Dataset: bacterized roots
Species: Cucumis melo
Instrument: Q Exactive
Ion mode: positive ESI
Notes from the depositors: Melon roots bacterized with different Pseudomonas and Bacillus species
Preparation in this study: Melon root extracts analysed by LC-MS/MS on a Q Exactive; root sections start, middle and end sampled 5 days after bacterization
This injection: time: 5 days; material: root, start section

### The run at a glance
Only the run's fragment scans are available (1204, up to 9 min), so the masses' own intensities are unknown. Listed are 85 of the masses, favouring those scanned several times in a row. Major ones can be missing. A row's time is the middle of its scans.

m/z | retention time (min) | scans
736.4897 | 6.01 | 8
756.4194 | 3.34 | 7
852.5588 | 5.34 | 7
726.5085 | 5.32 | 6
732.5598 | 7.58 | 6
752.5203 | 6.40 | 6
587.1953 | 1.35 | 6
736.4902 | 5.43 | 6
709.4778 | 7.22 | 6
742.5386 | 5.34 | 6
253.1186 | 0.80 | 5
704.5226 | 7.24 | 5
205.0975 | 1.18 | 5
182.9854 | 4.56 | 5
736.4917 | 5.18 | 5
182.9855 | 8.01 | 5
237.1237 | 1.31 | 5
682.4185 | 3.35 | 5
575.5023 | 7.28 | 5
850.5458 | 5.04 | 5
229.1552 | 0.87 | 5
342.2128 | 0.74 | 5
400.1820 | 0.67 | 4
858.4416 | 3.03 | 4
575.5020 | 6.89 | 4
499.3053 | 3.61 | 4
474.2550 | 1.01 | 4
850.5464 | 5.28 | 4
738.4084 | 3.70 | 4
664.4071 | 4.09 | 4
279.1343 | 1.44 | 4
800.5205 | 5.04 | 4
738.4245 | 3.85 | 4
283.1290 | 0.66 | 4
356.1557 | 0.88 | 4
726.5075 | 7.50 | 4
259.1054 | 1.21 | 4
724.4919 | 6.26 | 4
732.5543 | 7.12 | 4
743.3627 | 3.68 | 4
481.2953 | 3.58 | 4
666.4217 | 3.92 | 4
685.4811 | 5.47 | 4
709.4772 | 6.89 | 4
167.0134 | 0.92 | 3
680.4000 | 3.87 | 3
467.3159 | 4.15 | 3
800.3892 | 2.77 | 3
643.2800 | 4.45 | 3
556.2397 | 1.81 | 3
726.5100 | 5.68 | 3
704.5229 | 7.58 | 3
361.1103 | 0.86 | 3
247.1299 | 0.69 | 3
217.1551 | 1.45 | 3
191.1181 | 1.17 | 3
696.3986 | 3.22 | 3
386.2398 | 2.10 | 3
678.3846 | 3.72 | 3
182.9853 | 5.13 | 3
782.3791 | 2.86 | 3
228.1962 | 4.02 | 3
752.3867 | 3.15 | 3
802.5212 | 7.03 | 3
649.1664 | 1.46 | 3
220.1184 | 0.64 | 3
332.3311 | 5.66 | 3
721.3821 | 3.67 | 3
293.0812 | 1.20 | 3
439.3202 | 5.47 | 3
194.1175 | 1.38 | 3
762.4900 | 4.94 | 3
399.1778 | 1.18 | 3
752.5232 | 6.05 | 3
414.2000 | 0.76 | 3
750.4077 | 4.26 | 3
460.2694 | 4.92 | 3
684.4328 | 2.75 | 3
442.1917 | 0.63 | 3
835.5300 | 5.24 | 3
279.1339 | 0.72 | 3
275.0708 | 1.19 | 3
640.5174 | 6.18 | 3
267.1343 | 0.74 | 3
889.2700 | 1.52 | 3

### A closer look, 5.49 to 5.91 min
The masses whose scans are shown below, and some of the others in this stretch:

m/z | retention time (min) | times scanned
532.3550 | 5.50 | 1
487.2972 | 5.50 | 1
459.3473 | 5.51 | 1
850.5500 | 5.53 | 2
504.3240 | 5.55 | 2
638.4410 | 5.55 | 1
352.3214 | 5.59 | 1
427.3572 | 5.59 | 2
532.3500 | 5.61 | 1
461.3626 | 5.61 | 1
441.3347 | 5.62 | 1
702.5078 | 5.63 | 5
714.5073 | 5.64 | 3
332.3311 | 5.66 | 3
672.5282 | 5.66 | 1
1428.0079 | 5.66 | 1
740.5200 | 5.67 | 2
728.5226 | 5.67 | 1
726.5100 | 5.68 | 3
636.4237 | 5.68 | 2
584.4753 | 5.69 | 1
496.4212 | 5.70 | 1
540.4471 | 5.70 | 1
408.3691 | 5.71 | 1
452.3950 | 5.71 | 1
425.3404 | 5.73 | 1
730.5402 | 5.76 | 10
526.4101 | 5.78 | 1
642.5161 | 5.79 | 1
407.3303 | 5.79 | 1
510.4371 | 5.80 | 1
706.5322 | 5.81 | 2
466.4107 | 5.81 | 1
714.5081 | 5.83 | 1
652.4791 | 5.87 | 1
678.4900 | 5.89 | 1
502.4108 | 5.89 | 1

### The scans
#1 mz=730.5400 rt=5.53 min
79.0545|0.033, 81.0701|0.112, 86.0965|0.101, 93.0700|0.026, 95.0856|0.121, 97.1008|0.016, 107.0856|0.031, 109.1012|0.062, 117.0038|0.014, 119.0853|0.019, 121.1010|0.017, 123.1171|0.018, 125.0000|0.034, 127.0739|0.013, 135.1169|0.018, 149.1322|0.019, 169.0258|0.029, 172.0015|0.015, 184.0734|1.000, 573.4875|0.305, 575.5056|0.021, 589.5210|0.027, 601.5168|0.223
phosphatidylcholine; PC 32:2; C40H76NO8P; [M+H]+.
Peak assignments: m/z 601.5168 C39H69O4+ | m/z 573.4875 C37H65O4+ | m/z 184.0734 C5H15NO4P+ | m/z 109.1012 C8H13+ | m/z 95.0856 C7H11+ | m/z 86.0965 C5H12N+ | m/z 81.0701 C6H9+

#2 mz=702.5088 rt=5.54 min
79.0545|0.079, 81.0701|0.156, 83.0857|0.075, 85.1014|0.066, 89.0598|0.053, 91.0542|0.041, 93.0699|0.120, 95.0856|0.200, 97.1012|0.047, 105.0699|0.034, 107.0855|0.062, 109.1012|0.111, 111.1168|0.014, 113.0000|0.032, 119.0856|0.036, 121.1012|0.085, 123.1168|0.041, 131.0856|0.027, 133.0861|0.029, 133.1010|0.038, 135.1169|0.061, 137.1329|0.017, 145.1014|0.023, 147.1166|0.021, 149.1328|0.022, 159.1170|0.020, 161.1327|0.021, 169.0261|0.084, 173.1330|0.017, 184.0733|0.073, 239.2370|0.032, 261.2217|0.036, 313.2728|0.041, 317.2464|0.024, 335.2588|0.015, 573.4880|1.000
The ion is C38H73NO8P+. Class: Glycerophospholipids.
Peak assignments: m/z 573.4880 C37H65O4+ | m/z 313.2728 C19H37O3+ | m/z 184.0733 C5H15NO4P+ | m/z 169.0261 C4H10O5P+ | m/z 135.1169 C10H15+ | m/z 123.1168 C9H15+ | m/z 121.1012 C9H13+ | m/z 109.1012 C8H13+ | m/z 107.0855 C8H11+ | m/z 97.1012 C7H13+ | m/z 95.0856 C7H11+ | m/z 93.0699 C7H9+ | m/z 91.0542 C7H7+ | m/z 85.1014 C6H13+ | m/z 83.0857 C6H11+ | m/z 81.0701 C6H9+ | m/z 79.0545 C6H7+

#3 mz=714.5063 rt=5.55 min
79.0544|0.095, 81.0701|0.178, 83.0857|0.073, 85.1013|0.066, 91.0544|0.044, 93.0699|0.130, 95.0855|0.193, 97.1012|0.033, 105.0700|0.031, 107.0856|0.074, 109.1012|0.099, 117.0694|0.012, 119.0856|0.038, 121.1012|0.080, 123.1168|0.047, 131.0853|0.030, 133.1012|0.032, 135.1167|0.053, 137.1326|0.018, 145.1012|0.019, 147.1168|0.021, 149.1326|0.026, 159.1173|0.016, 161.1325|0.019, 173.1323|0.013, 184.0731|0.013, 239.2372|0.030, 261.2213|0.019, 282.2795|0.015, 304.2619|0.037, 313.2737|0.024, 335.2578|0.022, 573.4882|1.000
Level 3: PE 34:3 | C39H72NO8P | [M+H]+.
Peak assignments: m/z 573.4882 C37H65O4+ | m/z 135.1167 C10H15+ | m/z 123.1168 C9H15+ | m/z 121.1012 C9H13+ | m/z 109.1012 C8H13+ | m/z 107.0856 C8H11+ | m/z 95.0855 C7H11+ | m/z 93.0699 C7H9+ | m/z 91.0544 C7H7+ | m/z 85.1013 C6H13+ | m/z 83.0857 C6H11+ | m/z 81.0701 C6H9+ | m/z 79.0544 C6H7+

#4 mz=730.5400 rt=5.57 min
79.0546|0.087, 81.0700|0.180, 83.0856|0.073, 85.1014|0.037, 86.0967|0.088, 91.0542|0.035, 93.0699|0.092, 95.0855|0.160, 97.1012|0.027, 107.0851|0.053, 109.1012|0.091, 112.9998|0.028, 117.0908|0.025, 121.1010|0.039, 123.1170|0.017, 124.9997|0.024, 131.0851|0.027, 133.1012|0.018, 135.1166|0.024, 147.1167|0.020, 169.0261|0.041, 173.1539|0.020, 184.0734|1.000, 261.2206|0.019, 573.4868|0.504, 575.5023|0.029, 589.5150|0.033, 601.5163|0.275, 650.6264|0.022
Lipid: PC 32:2 (C40H76NO8P, [M+H]+).
Peak assignments: m/z 573.4868 C37H65O4+ | m/z 184.0734 C5H15NO4P+ | m/z 169.0261 C4H10O5P+ | m/z 109.1012 C8H13+ | m/z 107.0851 C8H11+ | m/z 95.0855 C7H11+ | m/z 93.0699 C7H9+ | m/z 86.0967 C5H12N+ | m/z 83.0856 C6H11+ | m/z 81.0700 C6H9+ | m/z 79.0546 C6H7+

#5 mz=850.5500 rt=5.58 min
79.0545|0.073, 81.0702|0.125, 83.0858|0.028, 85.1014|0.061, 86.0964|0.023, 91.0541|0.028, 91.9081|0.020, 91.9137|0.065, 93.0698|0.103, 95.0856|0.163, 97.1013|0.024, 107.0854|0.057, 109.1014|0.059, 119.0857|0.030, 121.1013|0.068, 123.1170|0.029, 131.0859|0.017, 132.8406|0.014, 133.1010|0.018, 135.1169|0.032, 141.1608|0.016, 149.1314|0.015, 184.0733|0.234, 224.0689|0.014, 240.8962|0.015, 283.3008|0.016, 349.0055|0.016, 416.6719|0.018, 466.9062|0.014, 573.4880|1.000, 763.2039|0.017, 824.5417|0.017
The ion is C43H81NO13P+. Class: Glycerophospholipids.
Peak assignments: m/z 573.4880 C37H65O4+ | m/z 184.0733 C5H15NO4P+ | m/z 121.1013 C9H13+ | m/z 109.1014 C8H13+ | m/z 107.0854 C8H11+ | m/z 95.0856 C7H11+ | m/z 93.0698 C7H9+ | m/z 85.1014 C6H13+ | m/z 81.0702 C6H9+ | m/z 79.0545 C6H7+

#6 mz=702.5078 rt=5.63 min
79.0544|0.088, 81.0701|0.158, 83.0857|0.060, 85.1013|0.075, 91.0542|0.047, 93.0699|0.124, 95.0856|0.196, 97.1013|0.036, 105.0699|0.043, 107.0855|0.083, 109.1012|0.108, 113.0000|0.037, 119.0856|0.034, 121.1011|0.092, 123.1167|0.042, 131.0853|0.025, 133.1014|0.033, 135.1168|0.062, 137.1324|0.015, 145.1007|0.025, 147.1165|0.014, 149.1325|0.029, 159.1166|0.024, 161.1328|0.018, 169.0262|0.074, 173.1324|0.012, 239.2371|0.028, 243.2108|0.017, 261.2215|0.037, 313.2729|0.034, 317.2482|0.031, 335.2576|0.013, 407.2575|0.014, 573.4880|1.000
The ion is C38H73NO8P+. Class: Glycerophospholipids.
Peak assignments: m/z 573.4880 C37H65O4+ | m/z 169.0262 C4H10O5P+ | m/z 135.1168 C10H15+ | m/z 123.1167 C9H15+ | m/z 121.1011 C9H13+ | m/z 109.1012 C8H13+ | m/z 107.0855 C8H11+ | m/z 105.0699 C8H9+ | m/z 95.0856 C7H11+ | m/z 93.0699 C7H9+ | m/z 91.0542 C7H7+ | m/z 85.1013 C6H13+ | m/z 83.0857 C6H11+ | m/z 81.0701 C6H9+ | m/z 79.0544 C6H7+

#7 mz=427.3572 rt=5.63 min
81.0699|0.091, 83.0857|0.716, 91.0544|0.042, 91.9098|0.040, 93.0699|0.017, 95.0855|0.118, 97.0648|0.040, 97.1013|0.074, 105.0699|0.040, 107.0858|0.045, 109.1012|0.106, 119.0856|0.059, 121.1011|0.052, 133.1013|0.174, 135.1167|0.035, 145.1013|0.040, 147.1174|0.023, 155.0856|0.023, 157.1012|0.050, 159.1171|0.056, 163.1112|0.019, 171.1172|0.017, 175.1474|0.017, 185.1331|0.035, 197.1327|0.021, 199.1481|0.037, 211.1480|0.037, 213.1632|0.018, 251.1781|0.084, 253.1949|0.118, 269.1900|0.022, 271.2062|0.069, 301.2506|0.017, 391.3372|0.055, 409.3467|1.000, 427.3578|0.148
Ion C29H47O2+, likely [M+H]+ of C29H46O2; structure open. Class: Steroids and steroid derivatives.
Peak assignments: m/z 427.3578 C29H47O2+ precursor | m/z 409.3467 C29H45O+ | m/z 391.3372 C29H43+ | m/z 271.2062 C19H27O+ | m/z 253.1949 C19H25+ | m/z 159.1171 C12H15+ | m/z 157.1012 C12H13+ | m/z 133.1013 C10H13+ | m/z 121.1011 C9H13+ | m/z 119.0856 C9H11+ | m/z 109.1012 C8H13+ | m/z 107.0858 C8H11+ | m/z 105.0699 C8H9+ | m/z 97.1013 C7H13+ | m/z 95.0855 C7H11+ | m/z 91.0544 C7H7+ | m/z 83.0857 C6H11+ | m/z 81.0699 C6H9+

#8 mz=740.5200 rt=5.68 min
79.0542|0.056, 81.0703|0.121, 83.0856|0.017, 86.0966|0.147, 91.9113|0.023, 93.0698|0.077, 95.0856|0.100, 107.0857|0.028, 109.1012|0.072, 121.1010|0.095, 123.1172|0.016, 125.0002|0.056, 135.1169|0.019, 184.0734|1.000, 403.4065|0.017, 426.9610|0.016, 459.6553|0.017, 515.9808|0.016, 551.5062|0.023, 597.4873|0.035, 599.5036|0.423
The ion is C41H75NO8P+. Class: Glycerophospholipids.
Peak assignments: m/z 599.5036 C39H67O4+ | m/z 184.0734 C5H15NO4P+ | m/z 125.0002 C2H6O4P+ | m/z 121.1010 C9H13+ | m/z 109.1012 C8H13+ | m/z 95.0856 C7H11+ | m/z 93.0698 C7H9+ | m/z 86.0966 C5H12N+ | m/z 81.0703 C6H9+ | m/z 79.0542 C6H7+

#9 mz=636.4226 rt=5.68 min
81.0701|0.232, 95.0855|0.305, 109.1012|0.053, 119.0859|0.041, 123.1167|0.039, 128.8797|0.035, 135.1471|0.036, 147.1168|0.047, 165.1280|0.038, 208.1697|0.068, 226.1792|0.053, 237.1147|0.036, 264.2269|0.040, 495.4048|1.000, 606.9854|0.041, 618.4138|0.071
The ion is C32H63NO9P+. Class: Glycerophospholipids.
Peak assignments: m/z 618.4138 C32H61NO8P+ | m/z 495.4048 C30H55O5+ | m/z 208.1697 C13H22NO+ | m/z 147.1168 C11H15+ | m/z 119.0859 C9H11+ | m/z 109.1012 C8H13+ | m/z 95.0855 C7H11+ | m/z 81.0701 C6H9+

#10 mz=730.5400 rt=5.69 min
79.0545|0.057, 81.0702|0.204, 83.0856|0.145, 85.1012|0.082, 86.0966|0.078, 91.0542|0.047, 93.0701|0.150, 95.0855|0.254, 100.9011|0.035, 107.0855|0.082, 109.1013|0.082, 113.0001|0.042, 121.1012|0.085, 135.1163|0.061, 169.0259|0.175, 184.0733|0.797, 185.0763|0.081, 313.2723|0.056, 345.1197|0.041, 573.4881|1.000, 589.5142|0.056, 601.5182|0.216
The ion is C40H77NO8P+. Class: Glycerophospholipids.
Peak assignments: m/z 601.5182 C39H69O4+ | m/z 573.4881 C37H65O4+ | m/z 184.0733 C5H15NO4P+ | m/z 169.0259 C4H10O5P+ | m/z 135.1163 C10H15+ | m/z 121.1012 C9H13+ | m/z 113.0001 CH6O4P+ | m/z 109.1013 C8H13+ | m/z 107.0855 C8H11+ | m/z 95.0855 C7H11+ | m/z 93.0701 C7H9+ | m/z 91.0542 C7H7+ | m/z 86.0966 C5H12N+ | m/z 85.1012 C6H13+ | m/z 83.0856 C6H11+ | m/z 81.0702 C6H9+ | m/z 79.0545 C6H7+

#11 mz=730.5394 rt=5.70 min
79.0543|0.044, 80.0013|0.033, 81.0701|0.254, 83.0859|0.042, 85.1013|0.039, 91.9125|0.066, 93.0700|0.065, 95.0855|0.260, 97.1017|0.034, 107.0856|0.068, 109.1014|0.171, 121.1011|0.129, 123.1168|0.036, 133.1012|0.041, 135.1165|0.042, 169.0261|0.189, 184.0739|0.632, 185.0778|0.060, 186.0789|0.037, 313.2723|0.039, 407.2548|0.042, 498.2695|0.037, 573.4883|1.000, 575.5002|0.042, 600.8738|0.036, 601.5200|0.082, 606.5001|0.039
Lipid: PC 32:2 (C40H76NO8P, [M+H]+).
Peak assignments: m/z 601.5200 C39H69O4+ | m/z 573.4883 C37H65O4+ | m/z 407.2548 C20H40O6P+ | m/z 184.0739 C5H15NO4P+ | m/z 169.0261 C4H10O5P+ | m/z 135.1165 C10H15+ | m/z 133.1012 C10H13+ | m/z 121.1011 C9H13+ | m/z 109.1014 C8H13+ | m/z 107.0856 C8H11+ | m/z 95.0855 C7H11+ | m/z 93.0700 C7H9+ | m/z 83.0859 C6H11+ | m/z 81.0701 C6H9+ | m/z 79.0543 C6H7+

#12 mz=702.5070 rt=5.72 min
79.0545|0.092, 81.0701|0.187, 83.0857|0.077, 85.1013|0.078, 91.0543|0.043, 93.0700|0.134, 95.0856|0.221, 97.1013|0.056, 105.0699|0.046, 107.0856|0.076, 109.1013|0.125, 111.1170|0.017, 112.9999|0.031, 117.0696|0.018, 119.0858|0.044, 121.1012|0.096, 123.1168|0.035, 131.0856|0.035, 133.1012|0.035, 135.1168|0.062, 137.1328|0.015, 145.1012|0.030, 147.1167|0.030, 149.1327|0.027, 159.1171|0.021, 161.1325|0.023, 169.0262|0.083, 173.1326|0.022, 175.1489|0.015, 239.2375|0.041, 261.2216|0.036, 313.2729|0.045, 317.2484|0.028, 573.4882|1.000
The ion is C38H73NO8P+. Class: Glycerophospholipids.
Peak assignments: m/z 573.4882 C37H65O4+ | m/z 313.2729 C19H37O3+ | m/z 239.2375 C16H31O+ | m/z 169.0262 C4H10O5P+ | m/z 135.1168 C10H15+ | m/z 121.1012 C9H13+ | m/z 119.0858 C9H11+ | m/z 109.1013 C8H13+ | m/z 107.0856 C8H11+ | m/z 105.0699 C8H9+ | m/z 97.1013 C7H13+ | m/z 95.0856 C7H11+ | m/z 93.0700 C7H9+ | m/z 91.0543 C7H7+ | m/z 85.1013 C6H13+ | m/z 83.0857 C6H11+ | m/z 81.0701 C6H9+ | m/z 79.0545 C6H7+

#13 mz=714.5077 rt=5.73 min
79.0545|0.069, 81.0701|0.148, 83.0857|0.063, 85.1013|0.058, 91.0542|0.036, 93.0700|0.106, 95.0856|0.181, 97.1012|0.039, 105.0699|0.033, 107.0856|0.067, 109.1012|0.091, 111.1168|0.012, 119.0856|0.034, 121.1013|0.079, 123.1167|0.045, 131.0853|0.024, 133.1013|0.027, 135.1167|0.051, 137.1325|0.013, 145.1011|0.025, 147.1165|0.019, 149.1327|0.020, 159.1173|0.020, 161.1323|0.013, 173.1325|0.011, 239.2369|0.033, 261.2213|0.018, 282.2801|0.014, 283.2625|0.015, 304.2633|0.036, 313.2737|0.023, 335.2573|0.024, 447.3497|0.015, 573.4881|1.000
Fragments are those of a phosphatidylethanolamine. Mass fits PE 34:3, C39H72NO8P, as [M+H]+.
Peak assignments: m/z 573.4881 C37H65O4+ | m/z 135.1167 C10H15+ | m/z 123.1167 C9H15+ | m/z 121.1013 C9H13+ | m/z 109.1012 C8H13+ | m/z 107.0856 C8H11+ | m/z 95.0856 C7H11+ | m/z 93.0700 C7H9+ | m/z 85.1013 C6H13+ | m/z 83.0857 C6H11+ | m/z 81.0701 C6H9+ | m/z 79.0545 C6H7+

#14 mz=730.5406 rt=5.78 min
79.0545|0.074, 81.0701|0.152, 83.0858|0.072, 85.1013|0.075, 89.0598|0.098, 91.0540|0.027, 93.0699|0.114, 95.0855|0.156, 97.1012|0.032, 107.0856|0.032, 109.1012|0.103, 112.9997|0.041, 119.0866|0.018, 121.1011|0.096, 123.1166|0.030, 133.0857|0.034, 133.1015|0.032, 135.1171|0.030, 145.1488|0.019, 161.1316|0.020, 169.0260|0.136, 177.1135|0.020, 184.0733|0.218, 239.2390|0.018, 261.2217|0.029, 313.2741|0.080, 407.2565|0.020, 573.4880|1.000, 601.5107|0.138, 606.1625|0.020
The ion is C40H77NO8P+.
Peak assignments: m/z 573.4880 C37H65O4+ | m/z 313.2741 C19H37O3+ | m/z 184.0733 C5H15NO4P+ | m/z 169.0260 C4H10O5P+ | m/z 121.1011 C9H13+ | m/z 112.9997 CH6O4P+ | m/z 109.1012 C8H13+ | m/z 95.0855 C7H11+ | m/z 93.0699 C7H9+ | m/z 85.1013 C6H13+ | m/z 83.0858 C6H11+ | m/z 81.0701 C6H9+ | m/z 79.0545 C6H7+

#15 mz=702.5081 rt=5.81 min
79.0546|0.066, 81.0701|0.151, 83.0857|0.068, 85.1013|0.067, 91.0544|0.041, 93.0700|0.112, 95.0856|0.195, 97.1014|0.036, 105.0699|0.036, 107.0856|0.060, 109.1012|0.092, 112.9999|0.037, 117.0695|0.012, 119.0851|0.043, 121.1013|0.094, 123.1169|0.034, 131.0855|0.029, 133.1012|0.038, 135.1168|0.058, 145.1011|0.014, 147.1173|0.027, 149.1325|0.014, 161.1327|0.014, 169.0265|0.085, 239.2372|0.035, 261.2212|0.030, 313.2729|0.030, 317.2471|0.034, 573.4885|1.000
The ion is C38H73NO8P+. Class: Glycerophospholipids.
Peak assignments: m/z 573.4885 C37H65O4+ | m/z 169.0265 C4H10O5P+ | m/z 135.1168 C10H15+ | m/z 121.1013 C9H13+ | m/z 119.0851 C9H11+ | m/z 109.1012 C8H13+ | m/z 107.0856 C8H11+ | m/z 95.0856 C7H11+ | m/z 93.0700 C7H9+ | m/z 91.0544 C7H7+ | m/z 85.1013 C6H13+ | m/z 83.0857 C6H11+ | m/z 81.0701 C6H9+ | m/z 79.0546 C6H7+

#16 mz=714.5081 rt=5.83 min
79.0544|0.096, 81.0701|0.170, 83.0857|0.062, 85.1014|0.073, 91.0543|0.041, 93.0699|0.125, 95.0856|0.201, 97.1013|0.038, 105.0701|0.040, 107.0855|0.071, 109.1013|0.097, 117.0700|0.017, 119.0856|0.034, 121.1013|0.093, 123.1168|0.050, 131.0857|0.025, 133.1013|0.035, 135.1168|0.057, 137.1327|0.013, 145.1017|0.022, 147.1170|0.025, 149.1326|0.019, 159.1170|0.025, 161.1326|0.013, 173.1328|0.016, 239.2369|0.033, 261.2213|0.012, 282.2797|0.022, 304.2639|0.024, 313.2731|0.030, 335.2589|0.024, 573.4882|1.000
Lipid: PE 34:3 (C39H72NO8P, [M+H]+).
Peak assignments: m/z 573.4882 C37H65O4+ | m/z 135.1168 C10H15+ | m/z 123.1168 C9H15+ | m/z 121.1013 C9H13+ | m/z 109.1013 C8H13+ | m/z 107.0855 C8H11+ | m/z 105.0701 C8H9+ | m/z 95.0856 C7H11+ | m/z 93.0699 C7H9+ | m/z 91.0543 C7H7+ | m/z 85.1014 C6H13+ | m/z 83.0857 C6H11+ | m/z 81.0701 C6H9+ | m/z 79.0544 C6H7+

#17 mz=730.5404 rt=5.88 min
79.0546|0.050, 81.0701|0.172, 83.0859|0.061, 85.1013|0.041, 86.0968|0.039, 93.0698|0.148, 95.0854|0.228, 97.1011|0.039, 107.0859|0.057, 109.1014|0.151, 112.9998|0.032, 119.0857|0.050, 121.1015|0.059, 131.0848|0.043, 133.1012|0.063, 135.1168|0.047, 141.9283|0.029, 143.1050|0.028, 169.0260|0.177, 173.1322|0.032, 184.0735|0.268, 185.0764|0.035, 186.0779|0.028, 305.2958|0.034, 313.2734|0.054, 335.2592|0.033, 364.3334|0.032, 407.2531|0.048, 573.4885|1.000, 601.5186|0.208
The ion is C40H77NO8P+. Class: Glycerophospholipids.
Peak assignments: m/z 601.5186 C39H69O4+ | m/z 573.4885 C37H65O4+ | m/z 313.2734 C19H37O3+ | m/z 184.0735 C5H15NO4P+ | m/z 169.0260 C4H10O5P+ | m/z 135.1168 C10H15+ | m/z 133.1012 C10H13+ | m/z 131.0848 C10H11+ | m/z 121.1015 C9H13+ | m/z 119.0857 C9H11+ | m/z 109.1014 C8H13+ | m/z 107.0859 C8H11+ | m/z 95.0854 C7H11+ | m/z 93.0698 C7H9+ | m/z 85.1013 C6H13+ | m/z 83.0859 C6H11+ | m/z 81.0701 C6H9+ | m/z 79.0546 C6H7+

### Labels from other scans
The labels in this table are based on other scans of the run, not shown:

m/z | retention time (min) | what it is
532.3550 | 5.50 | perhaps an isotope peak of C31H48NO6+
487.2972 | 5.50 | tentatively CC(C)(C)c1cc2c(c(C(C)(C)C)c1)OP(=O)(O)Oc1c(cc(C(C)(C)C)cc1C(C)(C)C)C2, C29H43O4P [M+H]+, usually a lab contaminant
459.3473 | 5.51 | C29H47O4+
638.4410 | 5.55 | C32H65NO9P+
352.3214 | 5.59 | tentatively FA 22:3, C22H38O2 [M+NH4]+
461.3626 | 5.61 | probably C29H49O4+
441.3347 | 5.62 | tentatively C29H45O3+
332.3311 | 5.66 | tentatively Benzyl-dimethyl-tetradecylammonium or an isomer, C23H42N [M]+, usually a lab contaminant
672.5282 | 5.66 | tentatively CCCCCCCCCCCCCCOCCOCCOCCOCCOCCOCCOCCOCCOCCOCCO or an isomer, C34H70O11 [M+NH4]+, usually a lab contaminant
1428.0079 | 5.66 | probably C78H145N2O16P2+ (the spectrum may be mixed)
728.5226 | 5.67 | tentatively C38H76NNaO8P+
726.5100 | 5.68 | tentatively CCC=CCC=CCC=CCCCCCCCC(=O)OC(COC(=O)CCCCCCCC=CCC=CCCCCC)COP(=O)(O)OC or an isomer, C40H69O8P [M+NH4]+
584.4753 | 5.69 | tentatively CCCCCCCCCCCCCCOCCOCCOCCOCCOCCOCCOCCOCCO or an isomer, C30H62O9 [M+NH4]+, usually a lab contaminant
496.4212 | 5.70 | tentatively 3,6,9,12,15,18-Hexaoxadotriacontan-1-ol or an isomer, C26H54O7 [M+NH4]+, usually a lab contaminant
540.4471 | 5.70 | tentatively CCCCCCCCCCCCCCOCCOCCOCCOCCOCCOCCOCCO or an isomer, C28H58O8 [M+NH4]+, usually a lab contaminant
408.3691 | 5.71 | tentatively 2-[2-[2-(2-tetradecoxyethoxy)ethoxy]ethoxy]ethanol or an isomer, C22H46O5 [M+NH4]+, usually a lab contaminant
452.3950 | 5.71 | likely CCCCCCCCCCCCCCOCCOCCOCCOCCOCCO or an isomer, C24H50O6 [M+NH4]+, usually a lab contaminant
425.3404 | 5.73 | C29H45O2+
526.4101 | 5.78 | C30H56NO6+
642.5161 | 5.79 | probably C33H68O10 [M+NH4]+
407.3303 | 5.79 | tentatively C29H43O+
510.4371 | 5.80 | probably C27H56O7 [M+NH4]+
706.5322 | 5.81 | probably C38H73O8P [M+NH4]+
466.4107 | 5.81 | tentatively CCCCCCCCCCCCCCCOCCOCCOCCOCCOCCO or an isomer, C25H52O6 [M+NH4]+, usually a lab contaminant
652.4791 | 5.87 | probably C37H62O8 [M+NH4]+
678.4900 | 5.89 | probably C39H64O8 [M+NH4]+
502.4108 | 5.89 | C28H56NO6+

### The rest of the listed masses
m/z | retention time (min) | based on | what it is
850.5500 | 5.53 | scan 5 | C43H81NO13P+
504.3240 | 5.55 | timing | probably [M+NH4]+ of the molecule that gives 487.2972 (C29H43O4P), usually a lab contaminant
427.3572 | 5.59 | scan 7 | probably C29H46O2 [M+H]+
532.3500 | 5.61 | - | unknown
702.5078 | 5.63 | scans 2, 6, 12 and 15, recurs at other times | C38H73NO8P+ (perhaps background, or a peak's tail)
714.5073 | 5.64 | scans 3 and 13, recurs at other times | PE 34:3, C39H72NO8P [M+H]+ (perhaps background, or a peak's tail)
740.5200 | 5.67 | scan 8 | C41H75NO8P+
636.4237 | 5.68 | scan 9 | C32H63NO9P+
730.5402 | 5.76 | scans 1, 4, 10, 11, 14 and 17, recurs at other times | PC 32:2, C40H76NO8P [M+H]+ (perhaps background, or a peak's tail)
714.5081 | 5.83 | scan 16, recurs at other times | PE 34:3, C39H72NO8P [M+H]+ (perhaps background, or a peak's tail)

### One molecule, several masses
- At 5.50 min, 2 masses probably come from one molecule, tentatively CC(C)(C)c1cc2c(c(C(C)(C)C)c1)OP(=O)(O)Oc1c(cc(C(C)(C)C)cc1C(C)(C)C)C2 (C29H43O4P), usually a lab contaminant: 487.2972 [M+H]+ and 504.3240 [M+NH4]+.